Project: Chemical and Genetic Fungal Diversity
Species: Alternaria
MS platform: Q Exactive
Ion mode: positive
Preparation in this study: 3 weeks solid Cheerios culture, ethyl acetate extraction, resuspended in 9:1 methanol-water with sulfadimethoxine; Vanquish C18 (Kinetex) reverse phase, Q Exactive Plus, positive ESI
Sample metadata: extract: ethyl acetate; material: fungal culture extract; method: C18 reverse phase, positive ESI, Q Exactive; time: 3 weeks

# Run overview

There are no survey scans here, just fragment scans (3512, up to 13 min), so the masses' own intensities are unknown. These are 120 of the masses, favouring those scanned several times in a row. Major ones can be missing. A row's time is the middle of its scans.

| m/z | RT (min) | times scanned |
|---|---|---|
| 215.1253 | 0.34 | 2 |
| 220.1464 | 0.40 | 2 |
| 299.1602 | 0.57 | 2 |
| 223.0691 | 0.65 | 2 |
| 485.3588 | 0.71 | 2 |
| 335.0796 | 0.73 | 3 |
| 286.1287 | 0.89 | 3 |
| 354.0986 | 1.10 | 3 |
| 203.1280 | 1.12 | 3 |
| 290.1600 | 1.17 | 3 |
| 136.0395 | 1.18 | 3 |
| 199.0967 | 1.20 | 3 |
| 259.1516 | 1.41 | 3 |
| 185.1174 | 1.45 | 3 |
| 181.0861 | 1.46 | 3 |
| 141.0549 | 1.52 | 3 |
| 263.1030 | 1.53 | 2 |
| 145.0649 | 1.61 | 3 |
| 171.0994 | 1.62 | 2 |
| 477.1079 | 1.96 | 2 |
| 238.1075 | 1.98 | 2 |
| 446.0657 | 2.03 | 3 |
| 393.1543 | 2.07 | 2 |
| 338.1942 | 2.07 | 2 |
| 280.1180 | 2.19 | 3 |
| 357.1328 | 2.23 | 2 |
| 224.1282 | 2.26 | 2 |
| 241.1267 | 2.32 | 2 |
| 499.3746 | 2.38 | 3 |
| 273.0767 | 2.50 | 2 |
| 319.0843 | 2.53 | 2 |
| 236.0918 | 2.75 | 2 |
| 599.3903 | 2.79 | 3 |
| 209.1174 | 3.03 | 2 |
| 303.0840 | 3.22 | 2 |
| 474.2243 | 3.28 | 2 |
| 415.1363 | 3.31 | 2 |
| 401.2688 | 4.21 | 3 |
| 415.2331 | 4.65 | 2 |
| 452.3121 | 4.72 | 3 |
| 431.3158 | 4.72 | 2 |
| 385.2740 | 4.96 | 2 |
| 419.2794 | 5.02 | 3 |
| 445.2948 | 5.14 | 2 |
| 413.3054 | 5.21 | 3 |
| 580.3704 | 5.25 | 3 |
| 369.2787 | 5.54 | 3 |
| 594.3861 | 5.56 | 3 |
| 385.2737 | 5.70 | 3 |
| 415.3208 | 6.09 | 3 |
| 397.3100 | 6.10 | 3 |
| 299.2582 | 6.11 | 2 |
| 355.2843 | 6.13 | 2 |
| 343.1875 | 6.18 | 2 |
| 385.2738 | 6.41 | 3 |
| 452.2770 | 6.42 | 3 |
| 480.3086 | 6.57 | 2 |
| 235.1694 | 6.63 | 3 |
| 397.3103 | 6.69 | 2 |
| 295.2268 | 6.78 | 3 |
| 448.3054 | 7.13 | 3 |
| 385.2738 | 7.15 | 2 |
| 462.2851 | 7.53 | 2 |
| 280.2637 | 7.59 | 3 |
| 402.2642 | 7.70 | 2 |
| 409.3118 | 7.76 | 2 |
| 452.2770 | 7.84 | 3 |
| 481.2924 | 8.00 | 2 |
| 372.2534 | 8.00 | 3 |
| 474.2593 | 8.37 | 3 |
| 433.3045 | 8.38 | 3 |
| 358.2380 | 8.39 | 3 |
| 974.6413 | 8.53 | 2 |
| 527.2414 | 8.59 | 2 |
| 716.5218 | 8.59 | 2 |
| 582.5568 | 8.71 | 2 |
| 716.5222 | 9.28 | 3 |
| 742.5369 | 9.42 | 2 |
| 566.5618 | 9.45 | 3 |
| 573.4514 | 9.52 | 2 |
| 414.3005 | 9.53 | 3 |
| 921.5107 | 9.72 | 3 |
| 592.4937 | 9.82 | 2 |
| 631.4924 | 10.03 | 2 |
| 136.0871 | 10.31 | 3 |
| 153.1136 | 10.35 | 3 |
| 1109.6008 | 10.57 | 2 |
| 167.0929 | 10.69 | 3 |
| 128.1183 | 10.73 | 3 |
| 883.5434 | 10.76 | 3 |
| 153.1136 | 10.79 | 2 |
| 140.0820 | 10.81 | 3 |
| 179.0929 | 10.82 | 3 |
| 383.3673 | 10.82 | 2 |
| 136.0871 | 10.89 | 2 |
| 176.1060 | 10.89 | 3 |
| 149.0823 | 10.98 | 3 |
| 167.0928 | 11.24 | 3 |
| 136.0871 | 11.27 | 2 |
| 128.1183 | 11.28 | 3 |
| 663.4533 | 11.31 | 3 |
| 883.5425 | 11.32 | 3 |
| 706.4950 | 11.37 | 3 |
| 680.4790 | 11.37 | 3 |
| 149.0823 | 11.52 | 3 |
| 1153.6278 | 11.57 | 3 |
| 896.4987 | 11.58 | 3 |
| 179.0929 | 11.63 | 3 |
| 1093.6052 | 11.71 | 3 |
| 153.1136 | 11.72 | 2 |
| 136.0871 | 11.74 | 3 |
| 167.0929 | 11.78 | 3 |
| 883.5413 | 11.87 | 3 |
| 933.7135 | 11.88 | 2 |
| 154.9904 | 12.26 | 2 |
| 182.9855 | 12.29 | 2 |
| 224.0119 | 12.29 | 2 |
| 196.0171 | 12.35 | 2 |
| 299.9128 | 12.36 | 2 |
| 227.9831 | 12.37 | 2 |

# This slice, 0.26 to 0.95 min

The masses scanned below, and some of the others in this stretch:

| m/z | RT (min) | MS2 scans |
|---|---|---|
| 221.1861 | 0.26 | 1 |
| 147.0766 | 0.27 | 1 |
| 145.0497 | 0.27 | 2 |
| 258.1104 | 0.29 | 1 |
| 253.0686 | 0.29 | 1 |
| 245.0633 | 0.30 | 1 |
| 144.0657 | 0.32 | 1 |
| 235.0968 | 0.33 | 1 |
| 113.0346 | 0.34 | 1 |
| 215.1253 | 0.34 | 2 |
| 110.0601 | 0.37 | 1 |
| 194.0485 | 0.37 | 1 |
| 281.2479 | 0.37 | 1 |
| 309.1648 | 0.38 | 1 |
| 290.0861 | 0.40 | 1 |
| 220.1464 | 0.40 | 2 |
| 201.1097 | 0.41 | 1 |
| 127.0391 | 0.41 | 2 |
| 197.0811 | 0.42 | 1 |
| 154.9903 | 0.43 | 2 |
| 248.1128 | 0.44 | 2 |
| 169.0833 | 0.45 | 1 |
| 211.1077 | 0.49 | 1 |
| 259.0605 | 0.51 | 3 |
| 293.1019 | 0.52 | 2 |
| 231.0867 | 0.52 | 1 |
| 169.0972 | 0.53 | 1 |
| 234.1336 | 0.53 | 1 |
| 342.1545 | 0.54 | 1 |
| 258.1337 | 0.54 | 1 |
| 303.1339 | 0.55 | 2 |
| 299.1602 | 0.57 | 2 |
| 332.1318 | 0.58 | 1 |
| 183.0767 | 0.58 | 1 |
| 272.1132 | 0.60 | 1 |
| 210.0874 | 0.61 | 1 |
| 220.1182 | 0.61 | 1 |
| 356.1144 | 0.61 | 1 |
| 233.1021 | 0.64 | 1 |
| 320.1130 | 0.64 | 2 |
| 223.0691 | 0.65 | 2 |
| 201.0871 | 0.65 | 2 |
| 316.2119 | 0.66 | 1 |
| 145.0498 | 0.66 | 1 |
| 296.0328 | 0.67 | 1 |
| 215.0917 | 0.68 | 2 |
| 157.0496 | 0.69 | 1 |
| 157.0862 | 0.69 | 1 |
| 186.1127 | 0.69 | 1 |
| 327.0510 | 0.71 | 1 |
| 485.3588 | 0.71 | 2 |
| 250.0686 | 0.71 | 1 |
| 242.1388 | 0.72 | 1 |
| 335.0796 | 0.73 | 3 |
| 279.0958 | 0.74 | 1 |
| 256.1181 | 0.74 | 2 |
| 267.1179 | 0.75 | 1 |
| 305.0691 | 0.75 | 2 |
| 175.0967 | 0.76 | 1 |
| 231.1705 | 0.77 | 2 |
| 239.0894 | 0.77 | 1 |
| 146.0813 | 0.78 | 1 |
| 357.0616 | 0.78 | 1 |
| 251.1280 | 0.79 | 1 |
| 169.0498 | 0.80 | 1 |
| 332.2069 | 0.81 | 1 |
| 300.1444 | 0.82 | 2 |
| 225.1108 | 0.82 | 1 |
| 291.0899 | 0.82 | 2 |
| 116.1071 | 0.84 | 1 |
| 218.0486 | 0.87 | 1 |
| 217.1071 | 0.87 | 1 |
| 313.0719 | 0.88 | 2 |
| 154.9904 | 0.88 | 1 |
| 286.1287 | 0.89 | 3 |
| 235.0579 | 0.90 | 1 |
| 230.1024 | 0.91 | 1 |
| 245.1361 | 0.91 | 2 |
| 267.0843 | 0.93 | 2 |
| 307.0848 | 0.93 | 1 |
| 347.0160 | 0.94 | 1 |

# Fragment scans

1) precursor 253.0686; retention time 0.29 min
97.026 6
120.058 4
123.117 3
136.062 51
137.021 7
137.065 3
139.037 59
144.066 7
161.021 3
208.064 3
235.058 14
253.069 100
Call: Ion C10H14NaO6+, likely [M+Na]+ of C10H14O6; structure open.
Peaks: 97.026 C3H6NaO2+; 137.021 C5H6NaO3+; 139.037 C5H8NaO3+; 161.021 C7H6NaO3+ loss of C3H8O3; 235.058 C10H12NaO5+ loss of H2O; 253.069 C10H14NaO6+ precursor

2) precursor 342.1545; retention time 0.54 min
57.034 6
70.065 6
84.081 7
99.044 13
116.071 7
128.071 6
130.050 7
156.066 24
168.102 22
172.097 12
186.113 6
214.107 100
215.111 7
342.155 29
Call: The ion is C16H24NO7+.
Peaks: 57.034 C3H5O+; 70.065 C4H8N+; 84.081 C5H10N+; 99.044 C5H7O2+; 116.071 C5H10NO2+; 128.071 C6H10NO2+; 130.050 C5H8NO3+; 156.066 C7H10NO3+; 168.102 C9H14NO2+; 172.097 C8H14NO3+; 186.113 C9H16NO3+; 214.107 C10H16NO4+; 342.155 C16H24NO7+ precursor

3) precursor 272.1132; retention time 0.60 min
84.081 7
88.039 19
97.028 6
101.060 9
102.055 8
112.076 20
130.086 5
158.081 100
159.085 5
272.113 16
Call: Best ion formula, uncertain: C12H18NO6+. Class: Carboxylic acids and derivatives.
Peaks: 84.081 C5H10N+; 88.039 C3H6NO2+; 97.028 C5H5O2+; 101.060 C5H9O2+; 102.055 C4H8NO2+; 112.076 C6H10NO+; 130.086 C6H12NO2+; 158.081 C7H12NO3+; 272.113 C12H18NO6+ precursor

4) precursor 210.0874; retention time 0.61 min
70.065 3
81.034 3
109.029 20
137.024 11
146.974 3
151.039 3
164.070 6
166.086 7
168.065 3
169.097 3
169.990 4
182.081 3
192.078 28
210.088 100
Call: The ion is C9H12N3O3+.
Peaks: 70.065 C4H8N+; 81.034 C5H5O+; 109.029 C6H5O2+; 137.024 C7H5O3+ loss of C2H7N3; 151.039 C8H7O3+ loss of CH5N3; 168.065 C8H10NO3+ loss of CH2N2; 192.078 C9H10N3O2+ loss of H2O; 210.088 C9H12N3O3+ precursor

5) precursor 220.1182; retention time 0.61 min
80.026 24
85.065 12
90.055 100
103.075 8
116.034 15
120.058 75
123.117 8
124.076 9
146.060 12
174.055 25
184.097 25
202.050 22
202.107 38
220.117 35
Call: Formula C9H17NO5, ion [M+H]+. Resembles pantothenic acid (CC(C)(CO)C(O)C(=O)NCCC(=O)O) but not peak for peak; possibly an isomer.
Peaks: 85.065 C5H9O+; 90.055 C3H8NO2+; 103.075 C5H11O2+; 116.034 C4H6NO3+; 124.076 C7H10NO+; 184.097 C9H14NO3+ loss of 2 H2O; 202.107 C9H16NO4+ loss of H2O; 220.117 C9H18NO5+ precursor

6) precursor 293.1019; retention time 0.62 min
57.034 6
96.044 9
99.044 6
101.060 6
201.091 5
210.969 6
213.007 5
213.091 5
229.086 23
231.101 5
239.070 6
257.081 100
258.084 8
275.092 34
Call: Level 3: C15H16O6 | [M+H]+ | Altenuene or isomer | COc1cc(O)c2c(c1)C1=CC(O)C(O)CC1(C)OC2=O.
Peaks: 201.091 C13H13O2+ loss of C2H4O4; 213.091 C14H13O2+ loss of CH4O4; 229.086 C14H13O3+ loss of CH2O2 + H2O; 231.101 C14H15O3+ loss of CH2O3; 239.070 C15H11O3+ loss of 3 H2O; 257.081 C15H13O4+ loss of 2 H2O; 275.092 C15H15O5+ loss of H2O

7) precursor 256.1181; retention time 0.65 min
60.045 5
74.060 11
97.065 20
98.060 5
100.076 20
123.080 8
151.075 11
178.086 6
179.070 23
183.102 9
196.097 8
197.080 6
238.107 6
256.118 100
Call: The ion is C12H18NO5+.
Peaks: 60.045 C2H6NO+; 74.060 C3H8NO+; 97.065 C6H9O+; 98.060 C5H8NO+; 100.076 C5H10NO+; 123.080 C8H11O+; 151.075 C9H11O2+; 178.086 C10H12NO2+ loss of C2H6O3; 179.070 C10H11O3+ loss of C2H7NO2; 183.102 C10H15O3+ loss of C2H3NO2; 196.097 C10H14NO3+ loss of C2H4O2; 238.107 C12H16NO4+ loss of H2O; 256.118 C12H18NO5+ precursor

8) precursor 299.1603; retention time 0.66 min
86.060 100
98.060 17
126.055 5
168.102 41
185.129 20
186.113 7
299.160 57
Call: Best ion formula, uncertain: C14H23N2O5+.
Peaks: 86.060 C4H8NO+; 98.060 C5H8NO+; 126.055 C6H8NO2+; 168.102 C9H14NO2+; 185.129 C9H17N2O2+; 186.113 C9H16NO3+; 299.160 C14H23N2O5+ precursor

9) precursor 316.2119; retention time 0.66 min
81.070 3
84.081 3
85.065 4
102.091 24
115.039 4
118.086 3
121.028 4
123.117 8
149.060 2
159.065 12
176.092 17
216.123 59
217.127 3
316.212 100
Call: [M+H]+ of C16H29NO5; best candidate, uncertain: COC(=O)CCC(=O)OCCN1C(C)(C)CC(O)CC1(C)C.
Structure candidates for C16H29NO5 [M+H]+, most likely first: COC(=O)CCC(=O)OCCN1C(C)(C)CC(O)CC1(C)C (0.63); C=C(CC(=O)OC)OOCCN1C(C)(C)CC(O)CC1(C)C (0.06); COC(=O)CCC(=O)OCCN1C(C)(C)CCC(O)C1(C)C (0.03); not listed (0.28)
Peaks: 81.070 C6H9+; 84.081 C5H10N+; 85.065 C5H9O+; 102.091 C5H12NO+; 115.039 C5H7O3+; 118.086 C5H12NO2+; 121.028 C7H5O2+; 123.117 C9H15+; 149.060 C9H9O2+; 159.065 C7H11O4+; 176.092 C7H14NO4+; 216.123 C10H18NO4+; 316.212 C16H30NO5+ precursor

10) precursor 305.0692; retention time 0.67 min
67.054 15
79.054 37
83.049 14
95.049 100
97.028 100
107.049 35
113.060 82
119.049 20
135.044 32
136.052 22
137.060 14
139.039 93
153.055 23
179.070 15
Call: Ion C12H17O7S+, likely [M+H]+ of C12H16O7S; structure open. Another ion of the same compound would help confirm this.
Peaks: 67.054 C5H7+; 79.054 C6H7+; 83.049 C5H7O+; 95.049 C6H7O+; 97.028 C5H5O2+; 107.049 C7H7O+; 113.060 C6H9O2+; 119.049 C8H7O+; 135.044 C8H7O2+; 136.052 C8H8O2+•; 137.060 C8H9O2+; 139.039 C7H7O3+; 153.055 C8H9O3+; 179.070 C10H11O3+

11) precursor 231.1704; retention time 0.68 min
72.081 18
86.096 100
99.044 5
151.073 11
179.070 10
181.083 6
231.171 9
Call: [M+H]+ of C11H22N2O3; a weak lead is H-Ile-Val-OH, CCC(C)C(N)C(=O)NC(C(=O)O)C(C)C or something close to it.
Structure candidates for C11H22N2O3 [M+H]+, most likely first: H-Ile-Val-OH, CCC(C)C(N)C(=O)NC(C(=O)O)C(C)C (0.42); Leucylvaline, CC(C)CC(N)C(=O)NC(C(=O)O)C(C)C (0.06); not listed (0.52)
Peaks: 72.081 C4H10N+; 86.096 C5H12N+; 99.044 C5H7O2+; 231.171 C11H23N2O3+ precursor

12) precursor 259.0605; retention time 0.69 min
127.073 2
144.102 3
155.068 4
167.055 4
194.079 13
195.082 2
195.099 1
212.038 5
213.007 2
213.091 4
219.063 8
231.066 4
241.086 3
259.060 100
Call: The ion is C14H11O5+. This scan alone may not settle the call.

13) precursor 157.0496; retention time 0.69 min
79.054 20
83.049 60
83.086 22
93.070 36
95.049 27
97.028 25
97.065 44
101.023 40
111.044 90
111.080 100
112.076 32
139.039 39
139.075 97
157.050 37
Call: Ion C7H9O4+, likely [M+H]+ of C7H8O4; structure open.
Peaks: 79.054 C6H7+ loss of CH2O4; 83.049 C5H7O+ loss of C2H2O3; 95.049 C6H7O+ loss of CH2O3; 97.028 C5H5O2+ loss of C2H4O2; 101.023 C4H5O3+ loss of C3H4O; 111.044 C6H7O2+ loss of CH2O2; 139.039 C7H7O3+ loss of H2O; 157.050 C7H9O4+ precursor

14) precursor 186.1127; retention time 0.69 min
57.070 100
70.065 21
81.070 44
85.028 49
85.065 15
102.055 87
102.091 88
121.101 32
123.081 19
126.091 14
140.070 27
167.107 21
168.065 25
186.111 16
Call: Ion C9H16NO3+, likely [M+H]+ of C9H15NO3; structure open.
Structure candidates for C9H15NO3 [M+H]+, most likely first: CC(=O)CC(=O)NC(=O)CC(C)C (in silico) (0.07); 2-methyl-N-(3-oxobutanoyl)butanamide, CCC(C)C(=O)NC(=O)CC(C)=O (0.06); N-(3-oxobutanoyl)pentanamide, CCCCC(=O)NC(=O)CC(C)=O (0.04); not listed (0.83)
Peaks: 57.070 C4H9+; 70.065 C4H8N+; 81.070 C6H9+; 85.028 C4H5O2+; 85.065 C5H9O+; 102.055 C4H8NO2+ loss of C5H8O; 102.091 C5H12NO+ loss of C4H4O2; 123.081 C8H11O+ loss of CH5NO2; 126.091 C7H12NO+ loss of C2H4O2; 140.070 C7H10NO2+ loss of C2H6O; 186.111 C9H16NO3+ precursor

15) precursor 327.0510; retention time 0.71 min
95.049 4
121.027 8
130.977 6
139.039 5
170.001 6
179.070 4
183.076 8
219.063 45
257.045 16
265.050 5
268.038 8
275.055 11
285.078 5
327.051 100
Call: Appears at about the same time as scan 10, and the two masses fit one molecule, C12H16O7S, as [M+H]+ there and [M+Na]+ here. The ion is then C12H16NaO7S+.
Peaks: 95.049 C6H7O+; 130.977 C2H4NaO3S+; 139.039 C7H7O3+; 179.070 C10H11O3+; 219.063 C10H12NaO4+; 257.045 C9H14NaO5S+ loss of C3H2O2; 265.050 C11H14NaO4S+ loss of CH2O3; 268.038 C10H13NaO5S+•; 327.051 C12H16NaO7S+ precursor

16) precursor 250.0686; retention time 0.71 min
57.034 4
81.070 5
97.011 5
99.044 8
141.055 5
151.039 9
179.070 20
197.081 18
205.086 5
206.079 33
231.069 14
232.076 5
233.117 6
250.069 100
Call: Best ion formula, uncertain: C10H13NNaO5+. Another ion of the same compound would help confirm this.
Peaks: 57.034 C3H5O+; 81.070 C6H9+; 99.044 C5H7O2+; 141.055 C7H9O3+; 151.039 C8H7O3+ loss of C2H6NNaO2; 179.070 C10H11O3+ loss of H2NNaO2; 197.081 C10H13O4+ loss of NNaO; 206.079 C9H13NNaO3+ loss of CO2; 250.069 C10H13NNaO5+ precursor

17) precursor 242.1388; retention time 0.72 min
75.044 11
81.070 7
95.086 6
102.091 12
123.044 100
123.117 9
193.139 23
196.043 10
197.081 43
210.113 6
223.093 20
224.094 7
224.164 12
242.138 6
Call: Ion C12H20NO4+, likely [M+NH4]+ of C12H16O4; structure open.
Peaks: 75.044 C3H7O2+; 81.070 C6H9+; 95.086 C7H11+; 123.044 C7H7O2+; 123.117 C9H15+; 197.081 C10H13O4+ loss of C2H7N; 210.113 C11H16NO3+ loss of CH4O; 242.138 C12H20NO4+ precursor

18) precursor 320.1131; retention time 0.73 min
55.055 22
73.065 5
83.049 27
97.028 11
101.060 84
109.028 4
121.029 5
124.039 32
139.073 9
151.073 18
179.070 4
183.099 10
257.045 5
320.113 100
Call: The ion is C16H18NO6+. This scan alone may not settle the call.
Peaks: 55.055 C4H7+; 73.065 C4H9O+; 83.049 C5H7O+; 97.028 C5H5O2+; 101.060 C5H9O2+; 109.028 C6H5O2+; 121.029 C7H5O2+; 124.039 C6H6NO2+; 179.070 C10H11O3+; 257.045 C14H9O5+; 320.113 C16H18NO6+ precursor

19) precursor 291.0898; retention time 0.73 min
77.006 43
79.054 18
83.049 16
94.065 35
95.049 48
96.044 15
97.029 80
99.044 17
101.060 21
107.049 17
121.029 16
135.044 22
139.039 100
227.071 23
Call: Ion C12H19O6S+, likely [M+H]+ of C12H18O6S; structure open.
Peaks: 77.006 C2H5OS+; 79.054 C6H7+; 83.049 C5H7O+; 95.049 C6H7O+; 97.029 C5H5O2+; 99.044 C5H7O2+; 101.060 C5H9O2+; 107.049 C7H7O+; 121.029 C7H5O2+; 135.044 C8H7O2+; 139.039 C7H7O3+

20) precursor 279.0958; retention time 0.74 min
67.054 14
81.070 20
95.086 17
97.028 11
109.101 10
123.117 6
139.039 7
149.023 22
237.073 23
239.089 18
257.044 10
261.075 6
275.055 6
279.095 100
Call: Best ion formula, uncertain: C11H16N2NaO5+. Another ion of the same compound would help confirm this.
Peaks: 67.054 C5H7+; 81.070 C6H9+; 95.086 C7H11+; 97.028 C5H5O2+; 109.101 C8H13+; 123.117 C9H15+; 139.039 C7H7O3+; 149.023 C8H5O3+; 237.073 C10H14NaO5+ loss of CH2N2; 239.089 C10H16NaO5+ loss of CN2; 279.095 C11H16N2NaO5+ precursor

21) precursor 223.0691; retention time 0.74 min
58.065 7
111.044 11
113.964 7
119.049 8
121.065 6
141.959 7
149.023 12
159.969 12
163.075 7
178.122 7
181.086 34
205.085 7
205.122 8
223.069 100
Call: The ion is C8H12N2NaO4+. Another ion of the same compound would help confirm this.

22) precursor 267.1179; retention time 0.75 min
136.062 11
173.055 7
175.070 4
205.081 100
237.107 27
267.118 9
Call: Ion C8H16N6NaO3+, likely [M+Na]+ of C8H16N6O3; structure open.
Structure candidates for C8H16N6O3 [M+Na]+, most likely first: COCN(COC)c1nc(N)nc(NCO)n1 (0.47); COCNc1nc(NCO)nc(NCOC)n1 (0.10); COCNc1nc(N)nc(N(CO)COC)n1 (0.05); not listed (0.38)
Peaks: 136.062 C5H6N5+; 205.081 C6H10N6NaO+ loss of C2H6O2; 237.107 C7H14N6NaO2+ loss of CH2O; 267.118 C8H16N6NaO3+ precursor

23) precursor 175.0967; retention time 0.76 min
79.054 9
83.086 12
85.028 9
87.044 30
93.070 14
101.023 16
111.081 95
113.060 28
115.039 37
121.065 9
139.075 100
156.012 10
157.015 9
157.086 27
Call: Ion C8H15O4+, likely [M+H]+ of C8H14O4; structure open.
Peaks: 79.054 C6H7+; 83.086 C6H11+ loss of C2H4O4; 85.028 C4H5O2+ loss of C4H10O2; 87.044 C4H7O2+ loss of C4H8O2; 93.070 C7H9+; 101.023 C4H5O3+ loss of C4H10O; 111.081 C7H11O+ loss of CH2O2 + H2O; 113.060 C6H9O2+ loss of C2H6O2; 115.039 C5H7O3+ loss of C3H8O; 121.065 C8H9O+ loss of 3 H2O; 139.075 C8H11O2+ loss of 2 H2O; 157.086 C8H13O3+ loss of H2O

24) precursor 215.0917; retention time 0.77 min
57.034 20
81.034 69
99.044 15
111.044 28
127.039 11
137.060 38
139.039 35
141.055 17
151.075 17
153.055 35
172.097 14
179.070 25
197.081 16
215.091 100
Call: Ion C10H15O5+, likely [M+H]+ of C10H14O5; structure open.
Peaks: 57.034 C3H5O+; 81.034 C5H5O+; 99.044 C5H7O2+; 111.044 C6H7O2+; 127.039 C6H7O3+ loss of C4H8O2; 137.060 C8H9O2+ loss of C2H6O3; 139.039 C7H7O3+ loss of C3H8O2; 141.055 C7H9O3+ loss of C3H6O2; 151.075 C9H11O2+ loss of CH2O2 + H2O; 153.055 C8H9O3+ loss of C2H6O2; 179.070 C10H11O3+ loss of 2 H2O; 197.081 C10H13O4+ loss of H2O; 215.091 C10H15O5+ precursor

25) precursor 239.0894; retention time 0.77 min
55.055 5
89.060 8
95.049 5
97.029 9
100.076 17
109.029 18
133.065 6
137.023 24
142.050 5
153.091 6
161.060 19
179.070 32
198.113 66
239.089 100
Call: Ion C10H16NaO5+, likely [M+Na]+ of C10H16O5; structure open. Another ion of the same compound would help confirm this.
Peaks: 55.055 C4H7+; 89.060 C4H9O2+; 95.049 C6H7O+; 97.029 C5H5O2+; 109.029 C6H5O2+; 133.065 C9H9O+; 137.023 C7H5O3+; 153.091 C9H13O2+ loss of CH3NaO3; 161.060 C10H9O2+; 179.070 C10H11O3+; 239.089 C10H16NaO5+ precursor

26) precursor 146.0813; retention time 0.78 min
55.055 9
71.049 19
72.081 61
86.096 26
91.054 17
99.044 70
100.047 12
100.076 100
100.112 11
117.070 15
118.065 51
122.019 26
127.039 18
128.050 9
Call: Ion C6H12NO3+, likely [M+H]+ of C6H11NO3; structure open.
Peaks: 55.055 C4H7+ loss of C2H5NO3; 71.049 C4H7O+ loss of C2H5NO2; 72.081 C4H10N+ loss of C2H2O3; 99.044 C5H7O2+ loss of CH5NO; 100.076 C5H10NO+ loss of CH2O2

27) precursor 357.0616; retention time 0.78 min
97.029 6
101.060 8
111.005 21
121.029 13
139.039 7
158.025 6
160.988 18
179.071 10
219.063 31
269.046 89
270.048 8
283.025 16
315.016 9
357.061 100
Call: Neutral losses: C3H6 to 315.016. Small ions: 139.039 C7H7O3+, 101.060 C5H9O2+, 97.029 C5H5O2+.

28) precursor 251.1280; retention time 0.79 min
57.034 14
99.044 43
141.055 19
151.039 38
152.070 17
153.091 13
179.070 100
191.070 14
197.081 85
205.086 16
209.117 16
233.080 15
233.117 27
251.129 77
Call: Ion C14H19O4+, likely [M+H]+ of C14H18O4; structure open.
Peaks: 57.034 C3H5O+; 99.044 C5H7O2+; 141.055 C7H9O3+; 151.039 C8H7O3+; 153.091 C9H13O2+ loss of C5H6O2; 179.070 C10H11O3+ loss of C4H8O; 191.070 C11H11O3+ loss of C3H8O; 197.081 C10H13O4+ loss of C4H6; 205.086 C12H13O3+ loss of C2H6O; 209.117 C12H17O3+ loss of C2H2O; 233.117 C14H17O3+ loss of H2O; 251.129 C14H19O4+ precursor

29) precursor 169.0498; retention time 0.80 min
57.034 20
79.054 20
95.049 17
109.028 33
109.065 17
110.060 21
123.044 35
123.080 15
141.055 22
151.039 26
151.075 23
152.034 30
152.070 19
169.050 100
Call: Neutral losses: H2O to 151.039, CO to 141.055, CH2O2 to 123.044, C2H4O2 to 109.028. Small ions: 141.055 C7H9O3+, 123.044 C7H7O2+, 109.065 C7H9O+, 109.028 C6H5O2+, 95.049 C6H7O+, 79.054 C6H7+, 57.034 C3H5O+.

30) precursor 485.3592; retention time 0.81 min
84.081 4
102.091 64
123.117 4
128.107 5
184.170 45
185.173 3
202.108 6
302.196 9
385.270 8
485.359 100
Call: Ion C26H49N2O6+, likely [M+H]+ of C26H48N2O6; structure open.
Structure candidates for C26H48N2O6 [M+H]+, most likely first: CC1(C)CC(OC(=O)CCC(=O)OC2CC(C)(C)N(CCO)C(C)(C)C2)CC(C)(C)N1CCO (0.49); CCON1C(C)(C)CC(OC(=O)CCC(=O)OC2CC(C)(C)N(OCC)C(C)(C)C2)CC1(C)C (0.05); not listed (0.46)
Peaks: 84.081 C5H10N+; 102.091 C5H12NO+; 123.117 C9H15+; 128.107 C7H14NO+; 184.170 C11H22NO+; 202.108 C9H16NO4+; 302.196 C15H28NO5+; 385.270 C20H37N2O5+; 485.359 C26H49N2O6+ precursor

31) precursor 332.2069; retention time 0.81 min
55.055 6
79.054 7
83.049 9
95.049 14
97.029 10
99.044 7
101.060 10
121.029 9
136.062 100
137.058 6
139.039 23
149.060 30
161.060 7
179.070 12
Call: Best ion formula, uncertain: C16H30NO6+. This scan alone may not settle the call.

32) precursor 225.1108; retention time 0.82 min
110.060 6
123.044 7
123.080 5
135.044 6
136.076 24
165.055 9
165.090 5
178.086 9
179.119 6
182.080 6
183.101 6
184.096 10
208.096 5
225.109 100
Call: Ion C10H18NaO4+, likely [M+Na]+ of C10H18O4; structure open.

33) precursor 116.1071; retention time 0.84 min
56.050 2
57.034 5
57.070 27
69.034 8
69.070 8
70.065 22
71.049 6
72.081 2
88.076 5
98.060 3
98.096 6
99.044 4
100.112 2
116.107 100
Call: The ion is C6H14NO+.
Peaks: 56.050 C3H6N+ loss of C3H8O; 57.034 C3H5O+ loss of C3H9N; 57.070 C4H9+ loss of C2H5NO; 69.070 C5H9+ loss of CH5NO; 70.065 C4H8N+ loss of C2H6O; 71.049 C4H7O+ loss of C2H7N; 72.081 C4H10N+ loss of C2H4O; 88.076 C4H10NO+ loss of C2H4; 98.096 C6H12N+ loss of H2O; 116.107 C6H14NO+ precursor

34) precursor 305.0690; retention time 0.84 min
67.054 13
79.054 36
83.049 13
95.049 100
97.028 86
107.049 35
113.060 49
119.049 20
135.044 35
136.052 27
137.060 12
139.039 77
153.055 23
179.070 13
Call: Ion C12H17O7S+, likely [M+H]+ of C12H16O7S; structure open. Another ion of the same compound would help confirm this.
Peaks: 67.054 C5H7+; 79.054 C6H7+; 83.049 C5H7O+; 95.049 C6H7O+; 97.028 C5H5O2+; 107.049 C7H7O+; 113.060 C6H9O2+; 119.049 C8H7O+; 135.044 C8H7O2+; 136.052 C8H8O2+•; 137.060 C8H9O2+; 139.039 C7H7O3+; 153.055 C8H9O3+; 179.070 C10H11O3+

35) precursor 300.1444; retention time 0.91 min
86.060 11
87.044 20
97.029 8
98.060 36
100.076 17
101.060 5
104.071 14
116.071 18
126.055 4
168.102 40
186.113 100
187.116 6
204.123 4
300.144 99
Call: The ion is C14H22NO6+.
Peaks: 86.060 C4H8NO+; 87.044 C4H7O2+; 97.029 C5H5O2+; 98.060 C5H8NO+; 100.076 C5H10NO+; 101.060 C5H9O2+; 104.071 C4H10NO2+; 116.071 C5H10NO2+; 126.055 C6H8NO2+; 168.102 C9H14NO2+; 186.113 C9H16NO3+; 204.123 C9H18NO4+ loss of C5H4O2; 300.144 C14H22NO6+ precursor

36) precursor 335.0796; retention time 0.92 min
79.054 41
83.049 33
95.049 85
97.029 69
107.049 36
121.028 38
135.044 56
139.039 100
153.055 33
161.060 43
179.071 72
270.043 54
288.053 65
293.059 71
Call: Candidate ion formulas, none certain: C16H16ClN2O4+ 0.11. Small ions: 153.055 C8H9O3+, 139.039 C7H7O3+, 107.049 C7H7O+, 97.029 C5H5O2+, 95.049 C6H7O+, 83.049 C5H7O+, 79.054 C6H7+.

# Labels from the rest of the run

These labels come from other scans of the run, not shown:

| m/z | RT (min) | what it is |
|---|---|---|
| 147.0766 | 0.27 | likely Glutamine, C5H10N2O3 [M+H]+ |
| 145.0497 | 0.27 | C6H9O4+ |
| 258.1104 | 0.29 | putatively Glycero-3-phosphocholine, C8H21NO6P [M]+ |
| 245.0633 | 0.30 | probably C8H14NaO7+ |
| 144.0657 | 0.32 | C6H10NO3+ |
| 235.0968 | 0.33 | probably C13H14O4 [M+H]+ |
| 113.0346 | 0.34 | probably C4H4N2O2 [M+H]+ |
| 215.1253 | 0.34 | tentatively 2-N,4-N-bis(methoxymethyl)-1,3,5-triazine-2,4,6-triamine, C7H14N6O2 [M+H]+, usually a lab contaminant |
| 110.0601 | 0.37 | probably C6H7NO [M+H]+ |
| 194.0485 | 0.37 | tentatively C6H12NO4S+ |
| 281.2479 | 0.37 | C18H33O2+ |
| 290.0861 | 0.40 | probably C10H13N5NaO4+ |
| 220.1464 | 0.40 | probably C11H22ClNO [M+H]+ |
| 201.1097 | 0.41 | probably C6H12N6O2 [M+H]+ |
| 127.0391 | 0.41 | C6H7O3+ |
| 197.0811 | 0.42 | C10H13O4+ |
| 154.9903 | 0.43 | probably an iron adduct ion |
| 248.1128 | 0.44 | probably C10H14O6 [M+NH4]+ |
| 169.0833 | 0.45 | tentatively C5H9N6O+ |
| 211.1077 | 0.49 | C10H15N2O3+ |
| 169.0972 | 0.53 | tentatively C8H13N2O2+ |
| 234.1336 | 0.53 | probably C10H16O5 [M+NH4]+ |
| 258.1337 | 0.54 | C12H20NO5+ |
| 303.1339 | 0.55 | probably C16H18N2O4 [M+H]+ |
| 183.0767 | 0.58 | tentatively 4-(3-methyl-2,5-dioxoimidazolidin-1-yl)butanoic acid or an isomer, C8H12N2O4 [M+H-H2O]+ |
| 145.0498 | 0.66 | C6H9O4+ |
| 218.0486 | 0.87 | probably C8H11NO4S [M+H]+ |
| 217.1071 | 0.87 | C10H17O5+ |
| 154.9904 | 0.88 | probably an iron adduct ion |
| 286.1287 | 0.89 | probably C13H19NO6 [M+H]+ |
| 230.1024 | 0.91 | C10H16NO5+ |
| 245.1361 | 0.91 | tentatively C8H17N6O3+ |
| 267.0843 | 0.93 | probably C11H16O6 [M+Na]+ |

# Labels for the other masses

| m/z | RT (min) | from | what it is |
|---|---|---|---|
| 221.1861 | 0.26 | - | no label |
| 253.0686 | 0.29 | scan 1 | probably C10H14O6 [M+Na]+ |
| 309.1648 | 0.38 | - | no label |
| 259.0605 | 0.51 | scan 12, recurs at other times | probably C14H11O5+ (perhaps background, or a peak's tail) |
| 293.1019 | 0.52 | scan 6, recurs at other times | tentatively Altenuene or an isomer, C15H16O6 [M+H]+ (perhaps background, or a peak's tail) |
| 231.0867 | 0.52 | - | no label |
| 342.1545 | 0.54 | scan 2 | C16H24NO7+ |
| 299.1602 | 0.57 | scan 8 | tentatively C14H23N2O5+ |
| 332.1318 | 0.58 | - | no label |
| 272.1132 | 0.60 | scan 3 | tentatively C12H18NO6+ |
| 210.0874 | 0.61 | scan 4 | C9H12N3O3+ |
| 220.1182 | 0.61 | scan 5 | tentatively pantothenic acid or an isomer, C9H17NO5 [M+H]+ |
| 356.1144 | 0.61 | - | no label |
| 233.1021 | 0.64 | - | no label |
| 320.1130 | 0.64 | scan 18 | probably C16H18NO6+ |
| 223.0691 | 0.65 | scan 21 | probably C8H12N2NaO4+ |
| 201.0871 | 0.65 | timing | probably [M+H]+ of the molecule that gives 183.0767 (C8H12N2O4) |
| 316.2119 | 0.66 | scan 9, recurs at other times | tentatively COC(=O)CCC(=O)OCCN1C(C)(C)CC(O)CC1(C)C, C16H29NO5 [M+H]+, usually a lab contaminant (perhaps background, or a peak's tail) |
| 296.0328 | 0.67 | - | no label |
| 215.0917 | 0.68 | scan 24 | probably C10H14O5 [M+H]+ |
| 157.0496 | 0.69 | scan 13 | probably C7H8O4 [M+H]+ |
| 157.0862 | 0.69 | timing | probably [M+H-H2O]+ of the molecule that gives 175.0967 (C8H14O4) |
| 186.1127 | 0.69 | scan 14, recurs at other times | probably C9H15NO3 [M+H]+ (perhaps background, or a peak's tail) |
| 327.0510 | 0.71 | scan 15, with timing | probably [M+Na]+ of the molecule that gives 305.0691 (C12H16O7S) |
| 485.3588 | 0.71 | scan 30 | probably C26H48N2O6 [M+H]+ |
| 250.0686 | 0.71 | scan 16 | tentatively C10H13NNaO5+ |
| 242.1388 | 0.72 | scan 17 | probably C12H16O4 [M+NH4]+ |
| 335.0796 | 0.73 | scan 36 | no label |
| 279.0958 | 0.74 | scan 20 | tentatively C11H16N2NaO5+ |
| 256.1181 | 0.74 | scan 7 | C12H18NO5+ |
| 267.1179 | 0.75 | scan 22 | probably C8H16N6O3 [M+Na]+ |
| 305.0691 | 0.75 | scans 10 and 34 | probably C12H16O7S [M+H]+ |
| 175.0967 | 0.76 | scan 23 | probably C8H14O4 [M+H]+ |
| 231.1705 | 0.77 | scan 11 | tentatively H-Ile-Val-OH or an isomer, C11H22N2O3 [M+H]+ |
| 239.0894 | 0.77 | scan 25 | probably C10H16O5 [M+Na]+ |
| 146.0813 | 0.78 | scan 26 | probably C6H11NO3 [M+H]+ |
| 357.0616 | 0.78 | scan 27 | no label |
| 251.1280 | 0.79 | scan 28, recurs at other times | probably C14H18O4 [M+H]+ (perhaps background, or a peak's tail) |
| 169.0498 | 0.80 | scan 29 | no label |
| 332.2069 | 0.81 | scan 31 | tentatively C16H30NO6+ |
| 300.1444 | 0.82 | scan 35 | C14H22NO6+ |
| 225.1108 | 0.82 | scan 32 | probably C10H18O4 [M+Na]+ |
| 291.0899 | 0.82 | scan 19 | probably C12H18O6S [M+H]+ |
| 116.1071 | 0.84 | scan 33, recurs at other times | C6H14NO+ (perhaps background, or a peak's tail) |
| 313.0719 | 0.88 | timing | probably [M+Na]+ of the molecule that gives 291.0899 (C12H18O6S) |
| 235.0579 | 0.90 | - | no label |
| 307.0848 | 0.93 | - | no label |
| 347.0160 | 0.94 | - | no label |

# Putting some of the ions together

- At 0.58 min, 2 masses probably come from one molecule, tentatively 4-(3-methyl-2,5-dioxoimidazolidin-1-yl)butanoic acid or an isomer (C8H12N2O4): 183.0767 [M+H-H2O]+ and 201.0871 [M+H]+.
- At 0.75 min, 2 masses probably come from one molecule, C12H16O7S: 305.0691 [M+H]+ and 327.0510 [M+Na]+.
- At 0.76 min, 2 masses probably come from one molecule, C8H14O4: 175.0967 [M+H]+ and 157.0862 [M+H-H2O]+.
- At 0.82 min, 2 masses probably come from one molecule, C12H18O6S: 291.0899 [M+H]+ and 313.0719 [M+Na]+.